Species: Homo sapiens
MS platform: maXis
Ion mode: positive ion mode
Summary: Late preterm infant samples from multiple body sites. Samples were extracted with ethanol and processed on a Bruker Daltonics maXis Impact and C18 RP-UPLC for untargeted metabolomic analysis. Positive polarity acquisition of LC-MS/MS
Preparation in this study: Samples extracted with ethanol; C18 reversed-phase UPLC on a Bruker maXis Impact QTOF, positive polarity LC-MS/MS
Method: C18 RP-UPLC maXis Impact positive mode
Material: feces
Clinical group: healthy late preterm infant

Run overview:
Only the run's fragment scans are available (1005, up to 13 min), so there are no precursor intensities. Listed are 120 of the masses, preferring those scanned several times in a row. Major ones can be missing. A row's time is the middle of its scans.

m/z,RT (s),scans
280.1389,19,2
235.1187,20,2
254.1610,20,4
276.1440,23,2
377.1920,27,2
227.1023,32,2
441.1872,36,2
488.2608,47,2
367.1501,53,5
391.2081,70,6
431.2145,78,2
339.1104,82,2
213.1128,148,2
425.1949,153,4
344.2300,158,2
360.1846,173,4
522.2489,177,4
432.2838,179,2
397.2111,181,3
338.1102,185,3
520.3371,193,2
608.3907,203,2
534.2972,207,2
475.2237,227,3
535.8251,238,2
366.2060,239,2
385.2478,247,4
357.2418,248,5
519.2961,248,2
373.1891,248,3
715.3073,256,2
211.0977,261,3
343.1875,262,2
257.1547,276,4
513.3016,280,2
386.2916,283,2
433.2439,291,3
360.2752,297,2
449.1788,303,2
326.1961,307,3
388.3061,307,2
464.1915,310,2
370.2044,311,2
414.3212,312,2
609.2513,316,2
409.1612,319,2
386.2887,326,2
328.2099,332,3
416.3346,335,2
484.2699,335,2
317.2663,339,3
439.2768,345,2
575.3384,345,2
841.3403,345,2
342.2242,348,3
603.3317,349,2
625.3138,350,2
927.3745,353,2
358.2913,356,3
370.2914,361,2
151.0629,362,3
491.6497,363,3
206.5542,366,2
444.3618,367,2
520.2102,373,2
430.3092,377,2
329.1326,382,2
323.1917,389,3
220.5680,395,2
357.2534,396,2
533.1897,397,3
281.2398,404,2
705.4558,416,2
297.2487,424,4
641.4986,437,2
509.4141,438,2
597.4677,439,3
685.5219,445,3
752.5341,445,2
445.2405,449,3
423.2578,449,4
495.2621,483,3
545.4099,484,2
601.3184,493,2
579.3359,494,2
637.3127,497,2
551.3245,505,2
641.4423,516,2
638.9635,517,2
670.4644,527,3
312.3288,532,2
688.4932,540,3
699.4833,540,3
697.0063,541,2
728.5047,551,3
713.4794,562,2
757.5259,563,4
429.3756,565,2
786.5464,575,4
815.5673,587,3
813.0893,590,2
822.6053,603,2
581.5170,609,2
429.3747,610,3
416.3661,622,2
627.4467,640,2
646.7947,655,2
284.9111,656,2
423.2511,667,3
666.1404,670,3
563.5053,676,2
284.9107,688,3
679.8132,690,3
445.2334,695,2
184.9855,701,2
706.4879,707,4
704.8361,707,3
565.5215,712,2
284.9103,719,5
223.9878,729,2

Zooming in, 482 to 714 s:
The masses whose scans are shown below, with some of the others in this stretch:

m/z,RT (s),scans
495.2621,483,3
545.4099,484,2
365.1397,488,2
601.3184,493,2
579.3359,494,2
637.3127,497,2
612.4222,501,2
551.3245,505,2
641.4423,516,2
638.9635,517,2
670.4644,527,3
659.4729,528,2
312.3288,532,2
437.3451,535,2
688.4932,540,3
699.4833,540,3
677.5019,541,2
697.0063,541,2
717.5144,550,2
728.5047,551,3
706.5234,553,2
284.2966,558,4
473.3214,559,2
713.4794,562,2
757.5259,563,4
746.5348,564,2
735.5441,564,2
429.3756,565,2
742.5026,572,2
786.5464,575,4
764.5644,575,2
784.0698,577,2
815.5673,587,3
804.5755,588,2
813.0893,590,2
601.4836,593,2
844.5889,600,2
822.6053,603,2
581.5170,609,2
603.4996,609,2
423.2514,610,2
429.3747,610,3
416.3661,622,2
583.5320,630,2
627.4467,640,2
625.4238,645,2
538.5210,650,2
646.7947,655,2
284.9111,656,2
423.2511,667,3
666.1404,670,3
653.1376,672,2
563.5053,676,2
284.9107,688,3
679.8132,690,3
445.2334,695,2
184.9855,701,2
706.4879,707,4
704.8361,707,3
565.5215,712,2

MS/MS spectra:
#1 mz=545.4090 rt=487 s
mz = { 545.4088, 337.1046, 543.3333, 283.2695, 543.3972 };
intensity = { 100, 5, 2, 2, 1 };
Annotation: Best ion formula, uncertain: C28H58NaO8+. Another ion of the same compound would help confirm this.

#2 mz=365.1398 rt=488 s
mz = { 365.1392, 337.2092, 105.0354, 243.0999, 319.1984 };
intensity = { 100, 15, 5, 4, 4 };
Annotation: Ion formula C20H22NaO5+; adduct and structure open. A better scan would help confirm this.

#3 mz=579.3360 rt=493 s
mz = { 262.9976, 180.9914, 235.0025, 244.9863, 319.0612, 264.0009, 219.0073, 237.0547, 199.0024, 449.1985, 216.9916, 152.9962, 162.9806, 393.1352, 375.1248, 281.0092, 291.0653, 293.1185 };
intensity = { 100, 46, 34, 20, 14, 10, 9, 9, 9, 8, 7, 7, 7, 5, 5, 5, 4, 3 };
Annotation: Best ion formula, uncertain: C28H52O10P+. A better scan would help confirm this.

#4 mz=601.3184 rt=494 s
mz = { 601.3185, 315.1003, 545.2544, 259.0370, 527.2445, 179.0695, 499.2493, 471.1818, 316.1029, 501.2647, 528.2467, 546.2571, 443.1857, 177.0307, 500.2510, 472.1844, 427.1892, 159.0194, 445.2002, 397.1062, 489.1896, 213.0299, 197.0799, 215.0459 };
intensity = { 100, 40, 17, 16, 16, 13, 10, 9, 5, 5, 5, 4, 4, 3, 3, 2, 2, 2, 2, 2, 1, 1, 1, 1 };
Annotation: C28H51NaO10P+; most likely C28H51O10P as [M+Na]+. No structure assigned. A better scan would help confirm this.
Assigned peaks: 601.3185 = precursor | 545.2544 = C24H43NaO10P+ loss of C4H8 | 527.2445 = C24H41NaO9P+ loss of C4H10O | 471.1818 = C20H33NaO9P+ loss of C8H18O | 427.1892 = C19H33NaO7P+ loss of C9H18O3

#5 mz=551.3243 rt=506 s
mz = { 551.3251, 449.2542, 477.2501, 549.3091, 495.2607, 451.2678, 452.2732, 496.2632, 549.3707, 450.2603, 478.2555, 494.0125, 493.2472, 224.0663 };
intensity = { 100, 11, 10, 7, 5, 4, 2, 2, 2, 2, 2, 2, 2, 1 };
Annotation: Best ion formula, uncertain: C33H44FN2O4+. A better scan would help confirm this.
Chance of each structure for C33H43FN2O4 [M+H]+: 27% Cc1nc2c(cc(C3CCC(C)(C)CC3)n2C)c(-c2cc(F)c3c(c2C)CCCO3)c1C(OC(C)(C)C)C(=O)O | 73% not listed
Assigned peaks: 551.3251 = precursor | 493.2472 = C29H34FN2O4+ loss of C4H10 | 477.2501 = C30H34FO4+ loss of C3H10N2 | 449.2542 = C29H34FO3+ loss of C4H10N2O

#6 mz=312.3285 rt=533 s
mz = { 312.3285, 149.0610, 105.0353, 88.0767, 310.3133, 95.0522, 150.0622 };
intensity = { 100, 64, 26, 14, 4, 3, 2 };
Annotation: Ion formula C20H42NO+; adduct and structure open. A better scan would help confirm this.

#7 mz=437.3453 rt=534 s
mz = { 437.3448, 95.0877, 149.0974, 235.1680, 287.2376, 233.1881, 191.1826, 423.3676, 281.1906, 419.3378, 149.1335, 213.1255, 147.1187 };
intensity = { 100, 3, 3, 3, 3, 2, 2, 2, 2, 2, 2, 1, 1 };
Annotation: Best ion formula, uncertain: C30H45O2+. A better scan would help confirm this.
Assigned peaks: 437.3448 = precursor | 287.2376 = C20H31O+ loss of C10H14O | 281.1906 = C20H25O+ loss of C10H20O | 235.1680 = C15H23O2+ | 149.1335 = C11H17+ | 149.0974 = C10H13O+ | 147.1187 = C11H15+ | 95.0877 = C7H11+

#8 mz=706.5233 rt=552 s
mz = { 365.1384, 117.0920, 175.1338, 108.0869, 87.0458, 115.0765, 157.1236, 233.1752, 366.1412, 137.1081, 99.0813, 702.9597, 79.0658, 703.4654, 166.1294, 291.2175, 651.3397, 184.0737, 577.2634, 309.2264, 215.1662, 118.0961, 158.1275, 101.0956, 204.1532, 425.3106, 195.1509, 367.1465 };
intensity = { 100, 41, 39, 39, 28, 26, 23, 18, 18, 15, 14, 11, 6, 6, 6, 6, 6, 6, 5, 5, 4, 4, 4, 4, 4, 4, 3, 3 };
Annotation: Best ion formula, uncertain: C41H73NO6P+. Another ion of the same compound would help confirm this.
Assigned peaks: 215.1662 = C12H23O3+ | 184.0737 = C5H15NO4P+ | 175.1338 = C9H19O3+ | 157.1236 = C9H17O2+ | 117.0920 = C6H13O2+ | 115.0765 = C6H11O2+ | 99.0813 = C6H11O+ | 87.0458 = C4H7O2+

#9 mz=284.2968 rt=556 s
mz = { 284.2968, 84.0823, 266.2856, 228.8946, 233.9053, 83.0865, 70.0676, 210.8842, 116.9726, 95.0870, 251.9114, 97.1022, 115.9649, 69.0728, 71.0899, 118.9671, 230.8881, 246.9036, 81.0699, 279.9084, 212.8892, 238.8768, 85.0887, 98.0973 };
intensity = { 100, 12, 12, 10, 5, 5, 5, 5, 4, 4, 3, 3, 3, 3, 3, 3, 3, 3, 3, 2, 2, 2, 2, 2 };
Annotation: C18H38NO+; most likely C18H37NO as [M+H]+. No structure assigned.

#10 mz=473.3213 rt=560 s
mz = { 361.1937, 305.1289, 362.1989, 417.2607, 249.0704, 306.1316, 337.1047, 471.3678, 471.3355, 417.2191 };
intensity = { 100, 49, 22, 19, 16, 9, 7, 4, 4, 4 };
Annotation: C29H46O3P+; most likely C29H45O3P as [M+H]+. No structure assigned. Class: Benzene and substituted derivatives.
Chance of each structure for C29H45O3P [M+H]+: 25% CC(C)(C)c1ccc(OP(C)(=O)Oc2ccc(C(C)(C)C)cc2C(C)(C)C)c(C(C)(C)C)c1 | 14% bis(2,4-ditert-butylphenyl) methyl phosphite, COP(Oc1ccc(C(C)(C)C)cc1C(C)(C)C)Oc1ccc(C(C)(C)C)cc1C(C)(C)C | 11% Cc1cc(C(C)(C)C)c(OP(O)Oc2ccc(C(C)(C)C)cc2C(C)(C)C)c(C(C)(C)C)c1 | 50% not listed
Assigned peaks: 417.2607 = C25H38O3P+ loss of C4H8 | 361.1937 = C21H30O3P+ loss of C8H16 | 305.1289 = C17H22O3P+ loss of C12H24

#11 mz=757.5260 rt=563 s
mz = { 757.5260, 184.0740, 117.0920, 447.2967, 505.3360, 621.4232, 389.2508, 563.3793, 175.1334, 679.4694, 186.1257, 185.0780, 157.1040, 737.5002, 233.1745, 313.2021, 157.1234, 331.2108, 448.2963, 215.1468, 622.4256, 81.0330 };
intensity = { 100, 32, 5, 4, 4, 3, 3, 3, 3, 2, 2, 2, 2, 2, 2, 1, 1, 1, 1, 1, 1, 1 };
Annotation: Best ion formula, uncertain: C42H75N2NaO6P+. Another ion of the same compound would help confirm this.
Assigned peaks: 757.5260 = precursor | 186.1257 = C11H17NNa+ | 175.1334 = C9H19O3+ | 117.0920 = C6H13O2+

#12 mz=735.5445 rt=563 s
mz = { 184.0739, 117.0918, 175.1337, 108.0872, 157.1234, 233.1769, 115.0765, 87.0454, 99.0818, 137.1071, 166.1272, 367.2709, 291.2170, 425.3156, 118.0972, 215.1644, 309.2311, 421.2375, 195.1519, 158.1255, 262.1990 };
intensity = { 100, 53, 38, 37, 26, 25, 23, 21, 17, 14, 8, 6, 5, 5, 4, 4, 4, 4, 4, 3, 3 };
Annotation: Ion formula C42H76N2O6P+; adduct and structure open.
Assigned peaks: 367.2709 = C17H40N2O4P+ | 184.0739 = C5H15NO4P+ | 175.1337 = C9H19O3+ | 157.1234 = C9H17O2+ | 137.1071 = C8H13N2+ | 117.0918 = C6H13O2+ | 115.0765 = C6H11O2+ | 99.0818 = C6H11O+ | 87.0454 = C4H7O2+

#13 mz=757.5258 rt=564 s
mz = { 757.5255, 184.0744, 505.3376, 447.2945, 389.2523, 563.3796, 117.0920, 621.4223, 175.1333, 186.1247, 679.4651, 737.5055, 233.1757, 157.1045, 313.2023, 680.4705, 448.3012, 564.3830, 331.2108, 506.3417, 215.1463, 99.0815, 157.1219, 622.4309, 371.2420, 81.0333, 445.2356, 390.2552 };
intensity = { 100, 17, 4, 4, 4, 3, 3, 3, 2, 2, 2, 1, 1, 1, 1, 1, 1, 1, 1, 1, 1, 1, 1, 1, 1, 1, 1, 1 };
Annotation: Best ion formula, uncertain: C42H75N2NaO6P+. Another ion of the same compound would help confirm this.
Assigned peaks: 757.5255 = precursor | 447.2945 = C20H45N2NaO5P+ | 215.1463 = C15H19O+ | 186.1247 = C11H17NNa+ | 175.1333 = C9H19O3+ | 157.1219 = C9H17O2+ | 117.0920 = C6H13O2+ | 99.0815 = C6H11O+

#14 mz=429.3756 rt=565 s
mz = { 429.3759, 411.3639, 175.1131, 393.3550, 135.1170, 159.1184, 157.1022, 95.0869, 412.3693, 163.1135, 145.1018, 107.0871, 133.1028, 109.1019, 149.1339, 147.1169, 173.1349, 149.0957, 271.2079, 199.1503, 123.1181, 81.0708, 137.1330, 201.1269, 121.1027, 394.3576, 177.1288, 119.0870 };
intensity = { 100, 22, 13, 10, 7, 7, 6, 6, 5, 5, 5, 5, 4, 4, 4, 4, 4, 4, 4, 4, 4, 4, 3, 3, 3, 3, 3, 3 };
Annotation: [M+H]+ of C29H48O2; a weak lead is CCC(CCC(C)C1CCC2C3C(=O)C=C4CC(O)CCC4(C)C3CCC12C)C(C)C or something close to it. Class: Steroids and steroid derivatives.
Chance of each structure for C29H48O2 [M+H]+: 35% CCC(CCC(C)C1CCC2C3C(=O)C=C4CC(O)CCC4(C)C3CCC12C)C(C)C | 7% CCC(CCC(C)C1CCC2C3C(C=O)=C4CC(O)CCC4(C)C3CCC12C)C(C)C | 5% Stigmastane-3,6-dione, CCC(CCC(C)C1CCC2C3CC(=O)C4CC(=O)CCC4(C)C3CCC12C)C(C)C | 53% not listed
Assigned peaks: 429.3759 = precursor | 411.3639 = C29H47O+ loss of H2O | 393.3550 = C29H45+ loss of 2 H2O | 271.2079 = C19H27O+ loss of C10H22O | 201.1269 = C14H17O+ | 199.1503 = C15H19+ | 177.1288 = C12H17O+ | 175.1131 = C12H15O+ | 173.1349 = C13H17+ | 163.1135 = C11H15O+ | 159.1184 = C12H15+ | 157.1022 = C12H13+ | 149.1339 = C11H17+ | 149.0957 = C10H13O+ | 147.1169 = C11H15+ | 145.1018 = C11H13+ | 137.1330 = C10H17+ | 135.1170 = C10H15+ | 133.1028 = C10H13+ | 123.1181 = C9H15+ | 121.1027 = C9H13+ | 119.0870 = C9H11+ | 109.1019 = C8H13+ | 107.0871 = C8H11+ | 95.0869 = C7H11+ | 81.0708 = C6H9+

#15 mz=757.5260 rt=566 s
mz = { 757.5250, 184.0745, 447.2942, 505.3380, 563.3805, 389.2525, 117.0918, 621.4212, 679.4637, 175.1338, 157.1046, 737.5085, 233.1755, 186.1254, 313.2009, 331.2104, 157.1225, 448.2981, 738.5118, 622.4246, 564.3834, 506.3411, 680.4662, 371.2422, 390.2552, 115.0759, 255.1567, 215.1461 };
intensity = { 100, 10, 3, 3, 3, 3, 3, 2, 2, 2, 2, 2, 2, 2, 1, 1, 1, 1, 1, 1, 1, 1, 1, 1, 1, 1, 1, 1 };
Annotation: Best ion formula, uncertain: C42H75N2NaO6P+. Another ion of the same compound would help confirm this.
Assigned peaks: 757.5250 = precursor | 215.1461 = C15H19O+ | 186.1254 = C11H17NNa+ | 175.1338 = C9H19O3+ | 157.1225 = C9H17O2+ | 117.0918 = C6H13O2+ | 115.0759 = C6H11O2+

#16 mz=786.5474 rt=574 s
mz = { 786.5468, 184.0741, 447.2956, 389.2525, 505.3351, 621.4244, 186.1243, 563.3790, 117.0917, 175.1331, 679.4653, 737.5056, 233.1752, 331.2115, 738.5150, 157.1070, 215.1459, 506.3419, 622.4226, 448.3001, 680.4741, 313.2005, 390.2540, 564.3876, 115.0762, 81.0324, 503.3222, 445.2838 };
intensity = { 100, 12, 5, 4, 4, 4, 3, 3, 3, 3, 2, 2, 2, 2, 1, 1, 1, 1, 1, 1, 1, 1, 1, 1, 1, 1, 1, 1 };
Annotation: Best ion formula, uncertain: C44H78NNaO7P+. Another ion of the same compound would help confirm this.
Assigned peaks: 786.5468 = precursor | 738.5150 = C43H74NNaO5P+ loss of CH4O2 | 233.1752 = C12H25O4+ | 215.1459 = C15H19O+ | 186.1243 = C11H17NNa+ | 175.1331 = C9H19O3+ | 117.0917 = C6H13O2+ | 115.0762 = C6H11O2+

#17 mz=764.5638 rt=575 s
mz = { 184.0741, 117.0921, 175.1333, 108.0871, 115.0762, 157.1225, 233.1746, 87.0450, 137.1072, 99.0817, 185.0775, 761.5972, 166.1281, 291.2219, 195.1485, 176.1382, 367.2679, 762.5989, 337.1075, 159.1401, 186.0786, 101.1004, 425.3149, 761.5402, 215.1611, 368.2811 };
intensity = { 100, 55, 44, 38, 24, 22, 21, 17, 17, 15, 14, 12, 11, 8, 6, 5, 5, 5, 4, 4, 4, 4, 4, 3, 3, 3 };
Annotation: Best ion formula, uncertain: C44H79NO7P+.
Assigned peaks: 233.1746 = C12H25O4+ | 184.0741 = C5H15NO4P+ | 175.1333 = C9H19O3+ | 159.1401 = C9H19O2+ | 157.1225 = C9H17O2+ | 117.0921 = C6H13O2+ | 115.0762 = C6H11O2+ | 99.0817 = C6H11O+ | 87.0450 = C4H7O2+

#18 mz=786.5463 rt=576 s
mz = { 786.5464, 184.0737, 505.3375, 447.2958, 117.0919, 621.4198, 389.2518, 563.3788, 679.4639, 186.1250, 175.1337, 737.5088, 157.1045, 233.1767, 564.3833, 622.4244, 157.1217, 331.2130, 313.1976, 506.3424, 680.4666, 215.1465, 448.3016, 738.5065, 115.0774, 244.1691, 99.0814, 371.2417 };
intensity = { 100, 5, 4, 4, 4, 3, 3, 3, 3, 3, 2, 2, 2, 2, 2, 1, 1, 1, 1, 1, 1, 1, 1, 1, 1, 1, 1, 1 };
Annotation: Best ion formula, uncertain: C44H78NNaO7P+. Another ion of the same compound would help confirm this.
Assigned peaks: 786.5464 = precursor | 233.1767 = C12H25O4+ | 215.1465 = C15H19O+ | 186.1250 = C11H17NNa+ | 175.1337 = C9H19O3+ | 157.1217 = C9H17O2+ | 117.0919 = C6H13O2+ | 115.0774 = C6H11O2+ | 99.0814 = C6H11O+

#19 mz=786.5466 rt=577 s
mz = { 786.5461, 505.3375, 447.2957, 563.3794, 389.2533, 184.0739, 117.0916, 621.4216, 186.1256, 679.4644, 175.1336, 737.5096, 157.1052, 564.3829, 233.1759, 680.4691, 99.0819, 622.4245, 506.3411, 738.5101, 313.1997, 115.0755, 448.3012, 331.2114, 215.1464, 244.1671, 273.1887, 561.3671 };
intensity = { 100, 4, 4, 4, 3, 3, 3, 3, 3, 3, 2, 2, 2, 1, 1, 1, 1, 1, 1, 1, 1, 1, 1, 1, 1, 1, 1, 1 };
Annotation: Best ion formula, uncertain: C44H78NNaO7P+. Another ion of the same compound would help confirm this.

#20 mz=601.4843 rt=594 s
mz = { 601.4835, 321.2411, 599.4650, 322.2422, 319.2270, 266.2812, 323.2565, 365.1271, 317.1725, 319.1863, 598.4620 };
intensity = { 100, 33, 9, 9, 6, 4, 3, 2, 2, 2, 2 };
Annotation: C36H66NaO5+; most likely C36H66O5 as [M+Na]+. No structure assigned.
Chance of each structure for C36H66O5 [M+Na]+: 7% CCCCCCC(O)CC=CCCCCCCCC(=O)OC(=O)CCCCCCCC=CCC(O)CCCCCC | 6% 12-[(12R)-12-hydroxyoctadec-9-enoyl]oxyoctadec-2-enoic acid, CCCCCCC(O)CC=CCCCCCCCC(=O)OC(CCCCCC)CCCCCCCCC=CC(=O)O | 87% not listed
Assigned peaks: 601.4835 = precursor | 319.1863 = C17H28NaO4+

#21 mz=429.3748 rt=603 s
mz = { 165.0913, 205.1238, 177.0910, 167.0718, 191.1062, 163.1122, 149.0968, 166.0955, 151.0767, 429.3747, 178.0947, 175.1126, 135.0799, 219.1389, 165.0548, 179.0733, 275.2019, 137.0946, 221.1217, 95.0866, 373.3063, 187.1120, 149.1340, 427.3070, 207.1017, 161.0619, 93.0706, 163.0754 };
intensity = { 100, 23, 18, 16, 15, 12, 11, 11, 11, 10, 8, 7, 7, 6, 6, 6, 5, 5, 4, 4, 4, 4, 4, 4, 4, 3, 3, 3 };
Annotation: Best ion formula, uncertain: C29H49O2+.
Assigned peaks: 429.3747 = precursor | 275.2019 = C18H27O2+ loss of C11H22 | 219.1389 = C14H19O2+ | 205.1238 = C13H17O2+ | 191.1062 = C12H15O2+ | 187.1120 = C13H15O+ | 177.0910 = C11H13O2+ | 175.1126 = C12H15O+ | 165.0913 = C10H13O2+ | 163.1122 = C11H15O+ | 151.0767 = C9H11O2+ | 149.0968 = C10H13O+ | 135.0799 = C9H11O+ | 95.0866 = C7H11+

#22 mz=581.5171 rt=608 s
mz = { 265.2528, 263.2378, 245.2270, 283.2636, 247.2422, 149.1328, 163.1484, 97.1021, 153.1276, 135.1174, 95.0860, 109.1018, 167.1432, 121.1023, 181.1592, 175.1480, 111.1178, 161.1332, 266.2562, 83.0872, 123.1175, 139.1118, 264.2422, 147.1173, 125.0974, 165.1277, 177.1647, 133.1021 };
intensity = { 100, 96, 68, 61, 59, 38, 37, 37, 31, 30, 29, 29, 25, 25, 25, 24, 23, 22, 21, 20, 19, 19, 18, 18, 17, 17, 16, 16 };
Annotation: [M+H]+ of C36H68O5; a weak lead is 12-[(Z,12R)-12-hydroxyoctadec-9-enoyl]oxyoctadecanoic acid, CCCCCCC(O)CC=CCCCCCCCC(=O)OC(CCCCCC)CCCCCCCCCCC(=O)O or something close to it. Class: Fatty Acyls.
Chance of each structure for C36H68O5 [M+H]+: 23% 12-[(Z,12R)-12-hydroxyoctadec-9-enoyl]oxyoctadecanoic acid, CCCCCCC(O)CC=CCCCCCCCC(=O)OC(CCCCCC)CCCCCCCCCCC(=O)O | 77% not listed
Assigned peaks: 283.2636 = C18H35O2+ | 265.2528 = C18H33O+ | 263.2378 = C18H31O+ | 247.2422 = C18H31+ | 245.2270 = C18H29+ | 181.1592 = C12H21O+ | 177.1647 = C13H21+ | 175.1480 = C13H19+ | 167.1432 = C11H19O+ | 165.1277 = C11H17O+ | 163.1484 = C12H19+ | 161.1332 = C12H17+ | 153.1276 = C10H17O+ | 149.1328 = C11H17+ | 147.1173 = C11H15+ | 139.1118 = C9H15O+ | 135.1174 = C10H15+ | 133.1021 = C10H13+ | 125.0974 = C8H13O+ | 123.1175 = C9H15+ | 121.1023 = C9H13+ | 111.1178 = C8H15+ | 109.1018 = C8H13+ | 97.1021 = C7H13+ | 95.0860 = C7H11+ | 83.0872 = C6H11+

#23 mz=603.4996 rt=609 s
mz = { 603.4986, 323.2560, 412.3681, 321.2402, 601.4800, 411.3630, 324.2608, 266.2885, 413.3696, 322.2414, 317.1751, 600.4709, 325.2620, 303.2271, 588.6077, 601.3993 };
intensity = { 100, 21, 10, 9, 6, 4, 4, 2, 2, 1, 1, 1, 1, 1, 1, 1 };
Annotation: Appears at about the same time as scan 22, and together they fit one molecule, C36H68O5, as [M+H]+ there and [M+Na]+ here. That would make the ion C36H68NaO5+.
Assigned peaks: 603.4986 = precursor | 411.3630 = C27H48NaO+ loss of C9H20O4

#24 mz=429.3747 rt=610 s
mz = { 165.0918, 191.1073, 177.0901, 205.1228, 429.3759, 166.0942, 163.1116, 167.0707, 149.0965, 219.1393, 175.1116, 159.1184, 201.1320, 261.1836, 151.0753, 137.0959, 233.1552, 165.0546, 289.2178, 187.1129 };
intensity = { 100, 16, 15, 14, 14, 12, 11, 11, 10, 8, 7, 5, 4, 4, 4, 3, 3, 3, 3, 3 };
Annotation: Best ion formula, uncertain: C29H49O2+.
Assigned peaks: 429.3759 = precursor | 261.1836 = C17H25O2+ loss of C12H24 | 219.1393 = C14H19O2+ | 205.1228 = C13H17O2+ | 191.1073 = C12H15O2+ | 177.0901 = C11H13O2+ | 175.1116 = C12H15O+ | 165.0918 = C10H13O2+ | 163.1116 = C11H15O+ | 159.1184 = C12H15+ | 151.0753 = C9H11O2+ | 149.0965 = C10H13O+

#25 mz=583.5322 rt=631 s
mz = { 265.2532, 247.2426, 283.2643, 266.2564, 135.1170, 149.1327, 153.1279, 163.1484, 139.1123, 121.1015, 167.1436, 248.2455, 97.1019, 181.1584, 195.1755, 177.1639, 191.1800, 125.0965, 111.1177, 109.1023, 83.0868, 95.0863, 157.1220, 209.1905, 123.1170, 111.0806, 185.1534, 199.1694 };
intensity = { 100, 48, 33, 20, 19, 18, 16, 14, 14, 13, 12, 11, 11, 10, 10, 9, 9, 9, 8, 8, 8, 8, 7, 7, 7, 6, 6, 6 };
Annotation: C36H71O5+; most likely C36H70O5 as [M+H]+. No structure assigned. Class: Fatty Acyls.
Chance of each structure for C36H70O5 [M+H]+: 13% 12-(12-hydroxyoctadecanoyloxy)octadecanoic acid, CCCCCCC(O)CCCCCCCCCCC(=O)OC(CCCCCC)CCCCCCCCCCC(=O)O | 6% 12-(7-hydroxyoctadecanoyloxy)octadecanoic acid, CCCCCCCCCCCC(O)CCCCCC(=O)OC(CCCCCC)CCCCCCCCCCC(=O)O | 81% not listed
Assigned peaks: 283.2643 = C18H35O2+ | 265.2532 = C18H33O+ | 247.2426 = C18H31+ | 209.1905 = C14H25O+ | 199.1694 = C12H23O2+ | 195.1755 = C13H23O+ | 191.1800 = C14H23+ | 185.1534 = C11H21O2+ | 181.1584 = C12H21O+ | 177.1639 = C13H21+ | 167.1436 = C11H19O+ | 163.1484 = C12H19+ | 157.1220 = C9H17O2+ | 153.1279 = C10H17O+ | 149.1327 = C11H17+ | 139.1123 = C9H15O+ | 135.1170 = C10H15+ | 125.0965 = C8H13O+ | 123.1170 = C9H15+ | 121.1015 = C9H13+ | 111.1177 = C8H15+ | 111.0806 = C7H11O+ | 109.1023 = C8H13+ | 97.1019 = C7H13+ | 95.0863 = C7H11+ | 83.0868 = C6H11+

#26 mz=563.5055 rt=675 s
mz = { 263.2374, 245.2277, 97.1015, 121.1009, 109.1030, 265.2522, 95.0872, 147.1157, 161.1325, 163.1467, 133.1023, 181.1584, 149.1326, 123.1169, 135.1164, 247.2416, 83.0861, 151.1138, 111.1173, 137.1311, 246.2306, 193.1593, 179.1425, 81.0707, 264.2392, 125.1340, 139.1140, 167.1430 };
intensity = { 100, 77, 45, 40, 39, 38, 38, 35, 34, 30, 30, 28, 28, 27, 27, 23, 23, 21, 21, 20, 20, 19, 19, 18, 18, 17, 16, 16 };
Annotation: Ion formula C36H67O4+; adduct and structure open. Class: Fatty Acyls.
Assigned peaks: 265.2522 = C18H33O+ | 263.2374 = C18H31O+ | 247.2416 = C18H31+ | 245.2277 = C18H29+ | 193.1593 = C13H21O+ | 181.1584 = C12H21O+ | 179.1425 = C12H19O+ | 167.1430 = C11H19O+ | 161.1325 = C12H17+ | 151.1138 = C10H15O+ | 149.1326 = C11H17+ | 147.1157 = C11H15+ | 139.1140 = C9H15O+ | 135.1164 = C10H15+ | 133.1023 = C10H13+ | 125.1340 = C9H17+ | 123.1169 = C9H15+ | 121.1009 = C9H13+ | 111.1173 = C8H15+ | 109.1030 = C8H13+ | 97.1015 = C7H13+ | 95.0872 = C7H11+ | 83.0861 = C6H11+ | 81.0707 = C6H9+

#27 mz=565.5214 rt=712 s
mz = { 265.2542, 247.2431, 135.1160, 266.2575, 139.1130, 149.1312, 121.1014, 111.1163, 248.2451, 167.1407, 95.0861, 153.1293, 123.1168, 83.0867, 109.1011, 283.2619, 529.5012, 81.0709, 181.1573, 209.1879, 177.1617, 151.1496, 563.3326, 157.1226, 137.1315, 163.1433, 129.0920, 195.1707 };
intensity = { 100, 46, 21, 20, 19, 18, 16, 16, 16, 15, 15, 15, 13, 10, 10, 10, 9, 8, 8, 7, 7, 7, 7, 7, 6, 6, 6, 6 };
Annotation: Ion formula C36H69O4+; adduct and structure open. Class: Fatty Acyls.
Assigned peaks: 529.5012 = C36H65O2+ loss of 2 H2O | 283.2619 = C18H35O2+ | 265.2542 = C18H33O+ | 247.2431 = C18H31+ | 181.1573 = C12H21O+ | 157.1226 = C9H17O2+ | 153.1293 = C10H17O+ | 151.1496 = C11H19+ | 139.1130 = C9H15O+ | 137.1315 = C10H17+ | 135.1160 = C10H15+ | 129.0920 = C7H13O2+ | 123.1168 = C9H15+ | 121.1014 = C9H13+ | 111.1163 = C8H15+ | 109.1011 = C8H13+ | 95.0861 = C7H11+ | 83.0867 = C6H11+ | 81.0709 = C6H9+

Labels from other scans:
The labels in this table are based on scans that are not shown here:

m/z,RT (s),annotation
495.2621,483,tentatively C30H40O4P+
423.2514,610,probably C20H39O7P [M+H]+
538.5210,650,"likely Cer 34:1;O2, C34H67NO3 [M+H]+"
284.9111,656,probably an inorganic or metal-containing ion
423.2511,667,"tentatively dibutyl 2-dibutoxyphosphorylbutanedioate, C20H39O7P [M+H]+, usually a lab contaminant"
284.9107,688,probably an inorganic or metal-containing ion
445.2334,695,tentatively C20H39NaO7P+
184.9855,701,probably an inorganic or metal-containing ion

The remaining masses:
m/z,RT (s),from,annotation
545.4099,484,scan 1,tentatively C28H58NaO8+
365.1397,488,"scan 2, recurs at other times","probably C20H22NaO5+ (perhaps background, or a peak's tail)"
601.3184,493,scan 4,probably C28H51O10P [M+Na]+
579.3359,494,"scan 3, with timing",probably [M+H]+ of the molecule that gives 601.3184 (C28H51O10P)
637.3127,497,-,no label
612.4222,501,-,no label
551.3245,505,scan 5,tentatively C33H44FN2O4+
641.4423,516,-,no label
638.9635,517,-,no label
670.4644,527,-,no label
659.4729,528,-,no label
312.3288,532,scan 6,probably C20H42NO+
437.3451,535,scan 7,tentatively C30H45O2+
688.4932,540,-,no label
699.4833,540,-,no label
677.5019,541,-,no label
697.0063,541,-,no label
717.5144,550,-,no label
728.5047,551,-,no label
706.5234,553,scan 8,tentatively C41H73NO6P+
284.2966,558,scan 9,probably C18H37NO [M+H]+
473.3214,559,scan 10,probably C29H45O3P [M+H]+
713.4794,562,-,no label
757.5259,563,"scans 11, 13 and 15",tentatively C42H75N2NaO6P+
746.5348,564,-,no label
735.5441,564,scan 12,C42H76N2O6P+
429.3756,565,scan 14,"tentatively CCC(CCC(C)C1CCC2C3C(=O)C=C4CC(O)CCC4(C)C3CCC12C)C(C)C or an isomer, C29H48O2 [M+H]+"
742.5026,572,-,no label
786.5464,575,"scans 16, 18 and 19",tentatively C44H78NNaO7P+
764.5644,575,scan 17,tentatively C44H79NO7P+
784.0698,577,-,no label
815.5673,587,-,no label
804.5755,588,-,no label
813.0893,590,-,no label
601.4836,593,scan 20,probably C36H66O5 [M+Na]+
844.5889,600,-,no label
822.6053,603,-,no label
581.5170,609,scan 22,"tentatively 12-[(Z,12R)-12-hydroxyoctadec-9-enoyl]oxyoctadecanoic acid or an isomer, C36H68O5 [M+H]+"
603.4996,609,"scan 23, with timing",probably [M+Na]+ of the molecule that gives 581.5170 (C36H68O5)
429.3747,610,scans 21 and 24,tentatively C29H49O2+
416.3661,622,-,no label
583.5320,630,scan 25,probably C36H70O5 [M+H]+
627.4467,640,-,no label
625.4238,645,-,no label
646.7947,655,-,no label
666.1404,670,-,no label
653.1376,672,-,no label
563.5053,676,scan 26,C36H67O4+
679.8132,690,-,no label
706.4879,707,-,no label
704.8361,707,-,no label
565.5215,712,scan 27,C36H69O4+

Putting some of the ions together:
- At 493 s, 2 masses probably come from one molecule, C28H51O10P: 601.3184 [M+Na]+ and 579.3359 [M+H]+.
- At 609 s, 2 masses probably come from one molecule, tentatively 12-[(Z,12R)-12-hydroxyoctadec-9-enoyl]oxyoctadecanoic acid or an isomer (C36H68O5): 581.5170 [M+H]+ and 603.4996 [M+Na]+.